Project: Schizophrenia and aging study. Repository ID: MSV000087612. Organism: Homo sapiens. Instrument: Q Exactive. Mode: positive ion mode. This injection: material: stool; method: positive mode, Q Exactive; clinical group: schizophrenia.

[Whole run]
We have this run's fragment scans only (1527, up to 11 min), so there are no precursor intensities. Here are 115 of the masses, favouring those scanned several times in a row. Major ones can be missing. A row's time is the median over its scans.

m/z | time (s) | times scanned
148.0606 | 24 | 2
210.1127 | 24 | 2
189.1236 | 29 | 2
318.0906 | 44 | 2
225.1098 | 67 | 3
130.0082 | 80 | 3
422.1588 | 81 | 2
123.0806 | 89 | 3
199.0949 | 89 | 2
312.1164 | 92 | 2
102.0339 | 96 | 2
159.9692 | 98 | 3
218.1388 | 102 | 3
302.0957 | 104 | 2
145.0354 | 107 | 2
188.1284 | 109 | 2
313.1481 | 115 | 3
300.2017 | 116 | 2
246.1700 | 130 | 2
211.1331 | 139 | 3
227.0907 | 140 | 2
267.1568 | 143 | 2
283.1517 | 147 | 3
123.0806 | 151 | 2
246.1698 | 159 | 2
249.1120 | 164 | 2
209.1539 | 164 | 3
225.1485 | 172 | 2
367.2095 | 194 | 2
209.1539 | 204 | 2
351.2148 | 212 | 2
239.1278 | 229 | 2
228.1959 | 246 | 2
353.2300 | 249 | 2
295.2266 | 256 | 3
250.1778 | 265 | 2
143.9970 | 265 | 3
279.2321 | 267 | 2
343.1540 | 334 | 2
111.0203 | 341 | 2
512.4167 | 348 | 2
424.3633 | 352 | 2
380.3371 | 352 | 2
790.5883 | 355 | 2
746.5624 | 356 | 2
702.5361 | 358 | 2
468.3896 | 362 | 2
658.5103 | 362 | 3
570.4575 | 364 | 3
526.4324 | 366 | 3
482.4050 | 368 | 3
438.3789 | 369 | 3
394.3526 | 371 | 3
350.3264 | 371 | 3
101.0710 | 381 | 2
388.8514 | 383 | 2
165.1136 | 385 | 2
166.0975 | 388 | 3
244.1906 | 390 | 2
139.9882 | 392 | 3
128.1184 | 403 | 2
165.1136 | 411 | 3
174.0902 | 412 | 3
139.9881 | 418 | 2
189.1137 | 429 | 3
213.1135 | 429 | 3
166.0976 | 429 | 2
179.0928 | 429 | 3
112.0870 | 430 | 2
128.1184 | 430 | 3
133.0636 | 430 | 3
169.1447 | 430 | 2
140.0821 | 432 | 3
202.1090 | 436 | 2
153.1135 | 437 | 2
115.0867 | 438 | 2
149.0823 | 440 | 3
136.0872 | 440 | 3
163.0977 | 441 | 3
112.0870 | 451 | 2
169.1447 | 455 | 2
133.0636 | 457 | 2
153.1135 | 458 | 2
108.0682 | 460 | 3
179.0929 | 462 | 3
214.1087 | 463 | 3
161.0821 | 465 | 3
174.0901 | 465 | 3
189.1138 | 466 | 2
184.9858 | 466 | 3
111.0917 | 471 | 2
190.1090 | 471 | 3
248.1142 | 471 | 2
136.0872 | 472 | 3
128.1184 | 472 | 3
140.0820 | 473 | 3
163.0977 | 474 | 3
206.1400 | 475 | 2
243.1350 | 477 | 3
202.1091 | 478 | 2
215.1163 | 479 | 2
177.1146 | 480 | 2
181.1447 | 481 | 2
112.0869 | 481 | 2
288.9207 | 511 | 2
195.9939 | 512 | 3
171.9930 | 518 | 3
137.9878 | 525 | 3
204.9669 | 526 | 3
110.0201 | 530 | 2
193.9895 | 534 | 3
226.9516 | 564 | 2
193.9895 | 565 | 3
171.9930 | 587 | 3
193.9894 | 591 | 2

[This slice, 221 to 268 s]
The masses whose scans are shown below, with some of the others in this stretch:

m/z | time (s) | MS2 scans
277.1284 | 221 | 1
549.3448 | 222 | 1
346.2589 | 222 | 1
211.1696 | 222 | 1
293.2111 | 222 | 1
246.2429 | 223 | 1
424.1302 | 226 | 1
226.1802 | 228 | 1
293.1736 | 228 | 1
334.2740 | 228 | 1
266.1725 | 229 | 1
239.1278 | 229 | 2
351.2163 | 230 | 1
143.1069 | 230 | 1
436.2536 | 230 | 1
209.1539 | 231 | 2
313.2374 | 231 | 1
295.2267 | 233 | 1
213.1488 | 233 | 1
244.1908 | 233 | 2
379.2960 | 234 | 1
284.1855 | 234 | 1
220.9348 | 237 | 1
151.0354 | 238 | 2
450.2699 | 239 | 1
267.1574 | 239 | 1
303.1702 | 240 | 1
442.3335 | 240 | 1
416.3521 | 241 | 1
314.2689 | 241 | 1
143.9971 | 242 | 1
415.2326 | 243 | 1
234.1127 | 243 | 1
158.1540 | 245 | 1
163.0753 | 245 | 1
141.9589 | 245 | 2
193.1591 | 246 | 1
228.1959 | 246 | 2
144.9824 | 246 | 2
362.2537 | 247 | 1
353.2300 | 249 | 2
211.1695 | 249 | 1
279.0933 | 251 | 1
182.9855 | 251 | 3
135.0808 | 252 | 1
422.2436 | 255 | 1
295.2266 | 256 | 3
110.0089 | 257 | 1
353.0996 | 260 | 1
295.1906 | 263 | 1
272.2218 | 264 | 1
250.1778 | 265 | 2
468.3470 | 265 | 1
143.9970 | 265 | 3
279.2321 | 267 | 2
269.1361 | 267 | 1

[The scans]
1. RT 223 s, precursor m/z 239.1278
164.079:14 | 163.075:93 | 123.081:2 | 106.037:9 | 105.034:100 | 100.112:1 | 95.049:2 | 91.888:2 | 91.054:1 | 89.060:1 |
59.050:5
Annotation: C13H19O4+; most likely C13H18O4 as [M+H]+. No structure assigned. Estimated probability 0.98.
Ranked candidates for C13H18O4 [M+H]+: 2-[2-(2-methoxyethoxy)ethoxy]-1-phenylethanone, COCCOCCOCC(=O)c1ccccc1, p=0.14 | 1-(2-hydroxypropoxy)propan-2-yl benzoate, CC(O)COCC(C)OC(=O)c1ccccc1, p=0.09 | something else, p=0.77
Fragment ions: 163.075: C10H11O2+ (C3H8O2 lost) | 105.034: C7H5O+ (C6H14O3 lost) | 59.050: C3H7O+ (C10H12O3 lost)

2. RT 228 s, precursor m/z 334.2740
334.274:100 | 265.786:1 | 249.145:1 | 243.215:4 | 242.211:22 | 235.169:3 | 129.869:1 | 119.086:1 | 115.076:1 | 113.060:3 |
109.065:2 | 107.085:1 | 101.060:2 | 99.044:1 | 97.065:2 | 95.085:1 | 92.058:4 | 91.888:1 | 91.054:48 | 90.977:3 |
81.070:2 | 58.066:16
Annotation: C21H36NO2+; most likely C21H36NO2 as [M]+. No structure assigned. Estimated probability 0.95. Class: Benzene and substituted derivatives.
Ranked candidates for C21H36NO2 [M]+: C[N+](C)(CCCCCCCCCCCC(=O)O)Cc1ccccc1 (in silico), p=0.20 | something else, p=0.80
Fragment ions: 334.274: C21H36NO2+ precursor | 242.211: C14H28NO2+ (C7H8 lost) | 235.169: C15H23O2+ (C6H13N lost) | 113.060: C6H9O2+ | 97.065: C6H9O+ | 91.054: C7H7+ | 58.066: C3H8N+

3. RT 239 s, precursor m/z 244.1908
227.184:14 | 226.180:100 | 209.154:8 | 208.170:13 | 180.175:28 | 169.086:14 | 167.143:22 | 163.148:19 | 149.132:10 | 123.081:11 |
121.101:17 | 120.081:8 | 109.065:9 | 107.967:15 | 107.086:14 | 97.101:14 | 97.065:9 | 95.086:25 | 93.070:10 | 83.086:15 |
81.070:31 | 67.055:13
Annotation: C13H26NO3+; most likely C13H25NO3 as [M+H]+. No structure assigned. Estimated probability 0.72.
Fragment ions: 226.180: C13H24NO2+ (H2O lost) | 209.154: C13H21O2+ (H2O + NH3 lost) | 208.170: C13H22NO+ (2 H2O lost) | 180.175: C12H22N+ (CH2O2 + H2O lost) | 167.143: C11H19O+ (C2H7NO2 lost) | 163.148: C12H19+ | 149.132: C11H17+ | 123.081: C8H11O+ | 121.101: C9H13+ | 120.081: C8H10N+ | 109.065: C7H9O+ | 107.086: C8H11+ | 97.101: C7H13+ (C6H13NO3 lost) | 97.065: C6H9O+ (C7H17NO2 lost) | 95.086: C7H11+ (C6H15NO3 lost) | 93.070: C7H9+ | 83.086: C6H11+ (C7H15NO3 lost) | 81.070: C6H9+ (C7H17NO3 lost) | 67.055: C5H7+ (C8H19NO3 lost)

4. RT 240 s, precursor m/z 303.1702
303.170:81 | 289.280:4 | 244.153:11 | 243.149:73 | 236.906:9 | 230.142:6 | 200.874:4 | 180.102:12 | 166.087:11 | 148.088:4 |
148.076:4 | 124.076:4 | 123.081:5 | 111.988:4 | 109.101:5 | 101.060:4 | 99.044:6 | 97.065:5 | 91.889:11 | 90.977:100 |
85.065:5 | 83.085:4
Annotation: C17H23N2O3+; most likely C17H22N2O3 as [M+H]+. No structure assigned.

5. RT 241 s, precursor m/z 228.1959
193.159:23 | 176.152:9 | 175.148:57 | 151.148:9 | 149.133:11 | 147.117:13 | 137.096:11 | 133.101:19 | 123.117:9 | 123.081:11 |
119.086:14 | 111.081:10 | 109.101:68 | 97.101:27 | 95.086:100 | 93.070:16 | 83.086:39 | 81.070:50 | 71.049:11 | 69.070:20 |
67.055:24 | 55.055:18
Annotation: The ion is C13H26NO2+. Estimated probability 1.00.
Fragment ions: 193.159: C13H21O+ (H2O + NH3 lost) | 175.148: C13H19+ (2 H2O + NH3 lost) | 151.148: C11H19+ (C2H7NO2 lost) | 149.133: C11H17+ | 147.117: C11H15+ | 133.101: C10H13+ | 123.117: C9H15+ (C4H11NO2 lost) | 123.081: C8H11O+ | 119.086: C9H11+ | 111.081: C7H11O+ (C6H15NO lost) | 109.101: C8H13+ (C5H13NO2 lost) | 97.101: C7H13+ (C6H13NO2 lost) | 95.086: C7H11+ (C6H15NO2 lost) | 93.070: C7H9+ | 83.086: C6H11+ (C7H15NO2 lost) | 81.070: C6H9+ (C7H17NO2 lost) | 71.049: C4H7O+ (C9H19NO lost) | 69.070: C5H9+ (C8H17NO2 lost) | 67.055: C5H7+ (C8H19NO2 lost) | 55.055: C4H7+ (C9H19NO2 lost)

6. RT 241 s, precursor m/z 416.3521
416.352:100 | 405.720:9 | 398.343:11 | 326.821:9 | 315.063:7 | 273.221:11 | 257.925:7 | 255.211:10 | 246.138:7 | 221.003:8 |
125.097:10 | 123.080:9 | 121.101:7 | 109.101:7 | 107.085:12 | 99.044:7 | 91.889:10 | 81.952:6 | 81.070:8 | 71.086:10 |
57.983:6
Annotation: [M+H]+ of C27H45NO2; a weak lead is Tomatidine, CC1CCC2(NC1)OC1CC3C4CCC5CC(O)CCC5(C)C4CCC3(C)C1C2C or something close to it. Estimated probability 0.60. Class: Steroids and steroid derivatives.
Ranked candidates for C27H45NO2 [M+H]+: Tomatidine, CC1CCC2(NC1)OC1CC3C4CCC5CC(O)CCC5(C)C4CCC3(C)C1C2C, p=0.39 | something else, p=0.61
Fragment ions: 416.352: C27H46NO2+ precursor | 398.343: C27H44NO+ (H2O lost) | 273.221: C19H29O+ (C8H17NO lost) | 255.211: C19H27+ (C8H19NO2 lost) | 125.097: C8H13O+ | 123.080: C8H11O+ | 121.101: C9H13+ | 109.101: C8H13+ | 107.085: C8H11+ | 99.044: C5H7O2+ | 81.070: C6H9+ | 71.086: C5H11+

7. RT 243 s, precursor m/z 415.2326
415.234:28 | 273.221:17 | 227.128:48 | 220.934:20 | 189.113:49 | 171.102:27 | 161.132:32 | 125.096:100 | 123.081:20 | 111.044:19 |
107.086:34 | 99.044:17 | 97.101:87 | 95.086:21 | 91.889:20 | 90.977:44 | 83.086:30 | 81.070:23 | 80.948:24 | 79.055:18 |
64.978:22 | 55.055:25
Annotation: Tentative composition C21H35O8+. Estimated probability 0.68.
Fragment ions: 415.234: C21H35O8+ precursor | 273.221: C19H29O+ (C2H6O7 lost) | 227.128: C12H19O4+ (C9H16O4 lost) | 189.113: C9H17O4+ | 171.102: C9H15O3+ | 161.132: C12H17+ | 125.096: C8H13O+ | 123.081: C8H11O+ | 111.044: C6H7O2+ | 107.086: C8H11+ | 99.044: C5H7O2+ | 97.101: C7H13+ | 95.086: C7H11+ | 83.086: C6H11+ | 81.070: C6H9+ | 79.055: C6H7+ | 55.055: C4H7+

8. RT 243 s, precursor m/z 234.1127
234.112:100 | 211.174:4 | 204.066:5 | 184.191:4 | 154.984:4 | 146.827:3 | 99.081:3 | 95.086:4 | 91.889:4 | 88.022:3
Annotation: Tentative composition C13H16NO3+.

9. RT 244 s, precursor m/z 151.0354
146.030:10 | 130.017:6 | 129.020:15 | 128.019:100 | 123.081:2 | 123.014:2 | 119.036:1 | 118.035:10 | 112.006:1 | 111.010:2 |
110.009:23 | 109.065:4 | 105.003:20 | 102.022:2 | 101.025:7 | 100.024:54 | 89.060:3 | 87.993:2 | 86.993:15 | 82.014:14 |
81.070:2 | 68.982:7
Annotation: Reads as magnesium adduct ion (MgC5H7N2O2+). Estimated probability 0.79.

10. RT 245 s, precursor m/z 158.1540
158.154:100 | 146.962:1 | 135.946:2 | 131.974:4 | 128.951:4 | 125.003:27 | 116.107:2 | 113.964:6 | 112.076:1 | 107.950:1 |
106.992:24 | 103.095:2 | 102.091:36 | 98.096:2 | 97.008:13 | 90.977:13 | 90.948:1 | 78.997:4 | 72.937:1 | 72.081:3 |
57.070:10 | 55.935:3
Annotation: The ion is C9H20NO+.

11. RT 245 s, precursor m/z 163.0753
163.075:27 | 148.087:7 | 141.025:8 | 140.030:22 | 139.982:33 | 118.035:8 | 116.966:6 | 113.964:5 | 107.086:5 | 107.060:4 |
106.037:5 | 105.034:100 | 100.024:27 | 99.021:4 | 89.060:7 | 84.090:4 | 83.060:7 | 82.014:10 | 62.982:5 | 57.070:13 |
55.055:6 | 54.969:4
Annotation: The ion is C10H11O2+.

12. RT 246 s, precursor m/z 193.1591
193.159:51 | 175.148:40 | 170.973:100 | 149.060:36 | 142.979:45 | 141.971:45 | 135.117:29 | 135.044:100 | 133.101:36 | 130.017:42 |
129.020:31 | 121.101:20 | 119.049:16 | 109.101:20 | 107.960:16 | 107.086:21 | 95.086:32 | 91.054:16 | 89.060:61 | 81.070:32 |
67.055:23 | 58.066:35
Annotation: Tentative composition C13H21O+. Some main peaks are unassigned, so the spectrum may be mixed.

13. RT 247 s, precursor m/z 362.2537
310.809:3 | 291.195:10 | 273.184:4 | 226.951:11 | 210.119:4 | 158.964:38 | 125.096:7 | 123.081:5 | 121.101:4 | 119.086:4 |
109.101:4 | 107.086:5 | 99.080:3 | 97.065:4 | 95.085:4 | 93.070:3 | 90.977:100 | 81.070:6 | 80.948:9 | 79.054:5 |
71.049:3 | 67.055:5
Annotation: C18H36NO6+; most likely C18H32O6 as [M+NH4]+. No structure assigned. Some main peaks are unassigned, so the spectrum may be mixed.

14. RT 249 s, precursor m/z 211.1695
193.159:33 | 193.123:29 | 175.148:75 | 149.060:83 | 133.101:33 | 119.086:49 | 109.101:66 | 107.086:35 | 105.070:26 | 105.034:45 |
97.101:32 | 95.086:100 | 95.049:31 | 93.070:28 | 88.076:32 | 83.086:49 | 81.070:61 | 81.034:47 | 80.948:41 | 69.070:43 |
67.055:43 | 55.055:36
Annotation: C13H23O2+; most likely C13H22O2 as [M+H]+. No structure assigned. Estimated probability 0.85.
Fragment ions: 193.159: C13H21O+ (H2O lost) | 175.148: C13H19+ (2 H2O lost) | 133.101: C10H13+ | 109.101: C8H13+ (C5H10O2 lost) | 107.086: C8H11+ (C5H12O2 lost) | 105.070: C8H9+ | 97.101: C7H13+ (C6H10O2 lost) | 95.086: C7H11+ (C6H12O2 lost) | 95.049: C6H7O+ (C7H16O lost) | 93.070: C7H9+ (C6H14O2 lost) | 83.086: C6H11+ (C7H12O2 lost) | 81.070: C6H9+ (C7H14O2 lost) | 81.034: C5H5O+ (C8H18O lost) | 69.070: C5H9+ (C8H14O2 lost) | 67.055: C5H7+ (C8H16O2 lost) | 55.055: C4H7+ (C9H16O2 lost)

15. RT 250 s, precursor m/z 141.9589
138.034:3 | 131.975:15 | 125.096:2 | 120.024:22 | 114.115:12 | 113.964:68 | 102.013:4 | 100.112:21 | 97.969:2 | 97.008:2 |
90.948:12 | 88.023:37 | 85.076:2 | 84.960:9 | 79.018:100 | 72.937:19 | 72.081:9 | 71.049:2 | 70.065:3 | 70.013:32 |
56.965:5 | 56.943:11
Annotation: Reads as iron adduct ion (FeC3H4NO2+). A better scan would help confirm this. Estimated probability 0.95.

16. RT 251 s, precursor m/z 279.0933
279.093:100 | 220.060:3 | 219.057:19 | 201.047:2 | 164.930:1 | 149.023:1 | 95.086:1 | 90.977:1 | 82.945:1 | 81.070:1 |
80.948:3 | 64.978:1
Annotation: Tentative composition C18H16OP+.

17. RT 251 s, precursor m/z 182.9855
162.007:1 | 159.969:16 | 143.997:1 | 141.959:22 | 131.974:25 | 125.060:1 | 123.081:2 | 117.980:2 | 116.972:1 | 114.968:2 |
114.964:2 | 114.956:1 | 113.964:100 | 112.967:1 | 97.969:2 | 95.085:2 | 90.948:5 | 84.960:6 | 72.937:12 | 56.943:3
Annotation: Reads as inorganic or metal-containing ion. Estimated probability 0.80.

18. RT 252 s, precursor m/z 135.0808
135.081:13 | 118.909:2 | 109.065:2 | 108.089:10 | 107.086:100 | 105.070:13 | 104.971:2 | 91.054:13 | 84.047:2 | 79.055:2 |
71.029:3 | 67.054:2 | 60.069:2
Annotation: C9H11O+; most likely C9H10O as [M+H]+. No structure assigned. Estimated probability 0.88.
Ranked candidates for C9H10O [M+H]+: 3,4-Dimethylbenzaldehyde, Cc1ccc(C=O)cc1C, p=0.15 | 2,4-Dimethylbenzaldehyde, Cc1ccc(C=O)c(C)c1, p=0.07 | 3,5-Dimethylbenzaldehyde, Cc1cc(C)cc(C=O)c1, p=0.04 | something else, p=0.74
Fragment ions: 135.081: C9H11O+ precursor | 107.086: C8H11+ (CO lost) | 105.070: C8H9+ (CH2O lost) | 91.054: C7H7+ (C2H4O lost)

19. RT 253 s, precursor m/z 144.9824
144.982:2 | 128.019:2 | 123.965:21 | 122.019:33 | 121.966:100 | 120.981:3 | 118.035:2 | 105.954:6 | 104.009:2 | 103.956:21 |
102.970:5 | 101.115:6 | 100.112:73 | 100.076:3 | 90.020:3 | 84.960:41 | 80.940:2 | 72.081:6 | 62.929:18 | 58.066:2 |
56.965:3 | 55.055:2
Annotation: Reads as inorganic or metal-containing ion. Estimated probability 0.80.

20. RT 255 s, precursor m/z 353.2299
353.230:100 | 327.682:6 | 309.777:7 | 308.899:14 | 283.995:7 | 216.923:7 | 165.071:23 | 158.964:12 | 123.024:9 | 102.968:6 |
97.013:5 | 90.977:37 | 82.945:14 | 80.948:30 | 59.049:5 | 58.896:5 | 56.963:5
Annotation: Tentative composition C18H34NaO5+. A better scan would help confirm this.

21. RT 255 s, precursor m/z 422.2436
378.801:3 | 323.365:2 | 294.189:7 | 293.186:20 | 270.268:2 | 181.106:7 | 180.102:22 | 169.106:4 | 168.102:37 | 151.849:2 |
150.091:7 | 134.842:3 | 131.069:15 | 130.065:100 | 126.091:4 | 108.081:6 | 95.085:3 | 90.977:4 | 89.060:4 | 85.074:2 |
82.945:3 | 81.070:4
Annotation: C25H32N3O3+; most likely C25H31N3O3 as [M+H]+. No structure assigned. Estimated probability 0.89.
Fragment ions: 293.186: C16H25N2O3+ (C9H7N lost) | 180.102: C10H14NO2+ | 168.102: C9H14NO2+ | 150.091: C9H12NO+ | 130.065: C9H8N+ | 108.081: C7H10N+

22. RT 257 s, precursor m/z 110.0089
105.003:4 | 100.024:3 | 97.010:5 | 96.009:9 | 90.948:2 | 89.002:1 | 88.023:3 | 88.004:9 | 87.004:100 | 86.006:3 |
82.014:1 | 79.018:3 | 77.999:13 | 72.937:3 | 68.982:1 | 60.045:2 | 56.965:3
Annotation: Reads as magnesium adduct ion (MgC3H4NO2+). Estimated probability 0.94.

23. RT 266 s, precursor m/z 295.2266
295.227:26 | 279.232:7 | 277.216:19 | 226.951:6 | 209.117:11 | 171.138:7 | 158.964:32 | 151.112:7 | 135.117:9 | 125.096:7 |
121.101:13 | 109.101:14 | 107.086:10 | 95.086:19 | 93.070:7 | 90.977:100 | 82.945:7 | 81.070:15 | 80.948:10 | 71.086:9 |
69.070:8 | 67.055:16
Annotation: C18H31O3+; most likely C18H30O3 as [M+H]+. No structure assigned. Some main peaks are unassigned, so the spectrum may be mixed.

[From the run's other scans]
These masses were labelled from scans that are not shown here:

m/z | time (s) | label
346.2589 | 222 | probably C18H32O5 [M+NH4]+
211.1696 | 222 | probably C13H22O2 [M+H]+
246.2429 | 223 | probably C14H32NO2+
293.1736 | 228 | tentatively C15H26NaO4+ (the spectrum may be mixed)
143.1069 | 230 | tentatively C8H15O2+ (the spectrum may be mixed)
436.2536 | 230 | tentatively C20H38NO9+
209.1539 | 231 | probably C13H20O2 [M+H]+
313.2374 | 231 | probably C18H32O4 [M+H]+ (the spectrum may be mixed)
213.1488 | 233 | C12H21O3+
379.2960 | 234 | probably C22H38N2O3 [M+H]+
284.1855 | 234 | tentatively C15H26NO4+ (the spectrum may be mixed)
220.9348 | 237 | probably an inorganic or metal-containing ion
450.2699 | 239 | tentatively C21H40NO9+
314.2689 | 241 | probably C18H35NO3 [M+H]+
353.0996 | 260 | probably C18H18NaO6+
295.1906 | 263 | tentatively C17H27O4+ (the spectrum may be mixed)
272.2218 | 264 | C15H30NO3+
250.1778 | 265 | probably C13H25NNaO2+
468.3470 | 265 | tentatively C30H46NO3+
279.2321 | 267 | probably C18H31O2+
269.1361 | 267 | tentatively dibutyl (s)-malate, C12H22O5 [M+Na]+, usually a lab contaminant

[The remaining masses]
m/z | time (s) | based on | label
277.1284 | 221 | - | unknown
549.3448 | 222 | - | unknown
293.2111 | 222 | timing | probably [M+H-2H2O]+ of the molecule that gives 346.2589 (C18H32O5)
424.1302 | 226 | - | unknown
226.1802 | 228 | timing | probably [M+NH4]+ of the molecule that gives 209.1539 (C13H20O2)
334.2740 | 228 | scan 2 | probably C21H36NO2 [M]+
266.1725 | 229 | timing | probably [M+Na]+ of the molecule that gives 244.1908 (C13H25NO3)
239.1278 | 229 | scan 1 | probably C13H18O4 [M+H]+
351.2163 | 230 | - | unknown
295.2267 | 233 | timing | probably [M+H-H2O]+ of the molecule that gives 313.2374 (C18H32O4)
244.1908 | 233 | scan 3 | probably C13H25NO3 [M+H]+
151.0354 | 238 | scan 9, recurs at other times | probably a magnesium adduct ion (perhaps background, or a peak's tail)
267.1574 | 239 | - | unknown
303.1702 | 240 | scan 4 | probably C17H22N2O3 [M+H]+
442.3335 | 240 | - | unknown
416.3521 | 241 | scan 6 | tentatively Tomatidine or an isomer, C27H45NO2 [M+H]+
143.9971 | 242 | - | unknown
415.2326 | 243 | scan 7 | tentatively C21H35O8+
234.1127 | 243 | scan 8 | tentatively C13H16NO3+
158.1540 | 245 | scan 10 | probably C9H20NO+
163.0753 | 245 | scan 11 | probably C10H11O2+
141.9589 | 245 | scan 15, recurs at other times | probably an iron adduct ion (perhaps background, or a peak's tail)
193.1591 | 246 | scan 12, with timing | probably [M+H-H2O]+ of the molecule that gives 211.1695 (C13H22O2)
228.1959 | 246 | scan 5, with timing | probably [M+NH4]+ of the molecule that gives 211.1695 (C13H22O2)
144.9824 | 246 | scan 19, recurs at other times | probably an inorganic or metal-containing ion (perhaps background, or a peak's tail)
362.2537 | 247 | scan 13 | probably C18H32O6 [M+NH4]+ (the spectrum may be mixed)
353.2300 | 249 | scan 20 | tentatively C18H34NaO5+
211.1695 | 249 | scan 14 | probably C13H22O2 [M+H]+
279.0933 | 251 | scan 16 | tentatively C18H16OP+
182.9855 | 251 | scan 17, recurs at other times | probably an inorganic or metal-containing ion (perhaps background, or a peak's tail)
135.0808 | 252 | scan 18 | probably C9H10O [M+H]+
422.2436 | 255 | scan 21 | probably C25H31N3O3 [M+H]+
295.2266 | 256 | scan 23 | probably C18H30O3 [M+H]+ (the spectrum may be mixed)
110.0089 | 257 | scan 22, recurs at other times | probably a magnesium adduct ion (perhaps background, or a peak's tail)
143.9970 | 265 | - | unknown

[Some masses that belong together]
- At 222 s, 2 masses probably come from one molecule, C18H32O5: 346.2589 [M+NH4]+ and 293.2111 [M+H-2H2O]+.
- At 231 s, 2 masses probably come from one molecule, C13H20O2: 209.1539 [M+H]+ and 226.1802 [M+NH4]+.
- At 231 s, 2 masses probably come from one molecule, C18H32O4: 313.2374 [M+H]+ and 295.2267 [M+H-H2O]+.
- At 233 s, 2 masses probably come from one molecule, C13H25NO3: 244.1908 [M+H]+ and 266.1725 [M+Na]+.
- At 249 s, 3 masses probably come from one molecule, C13H22O2: 211.1695 [M+H]+, 228.1959 [M+NH4]+ and 193.1591 [M+H-H2O]+.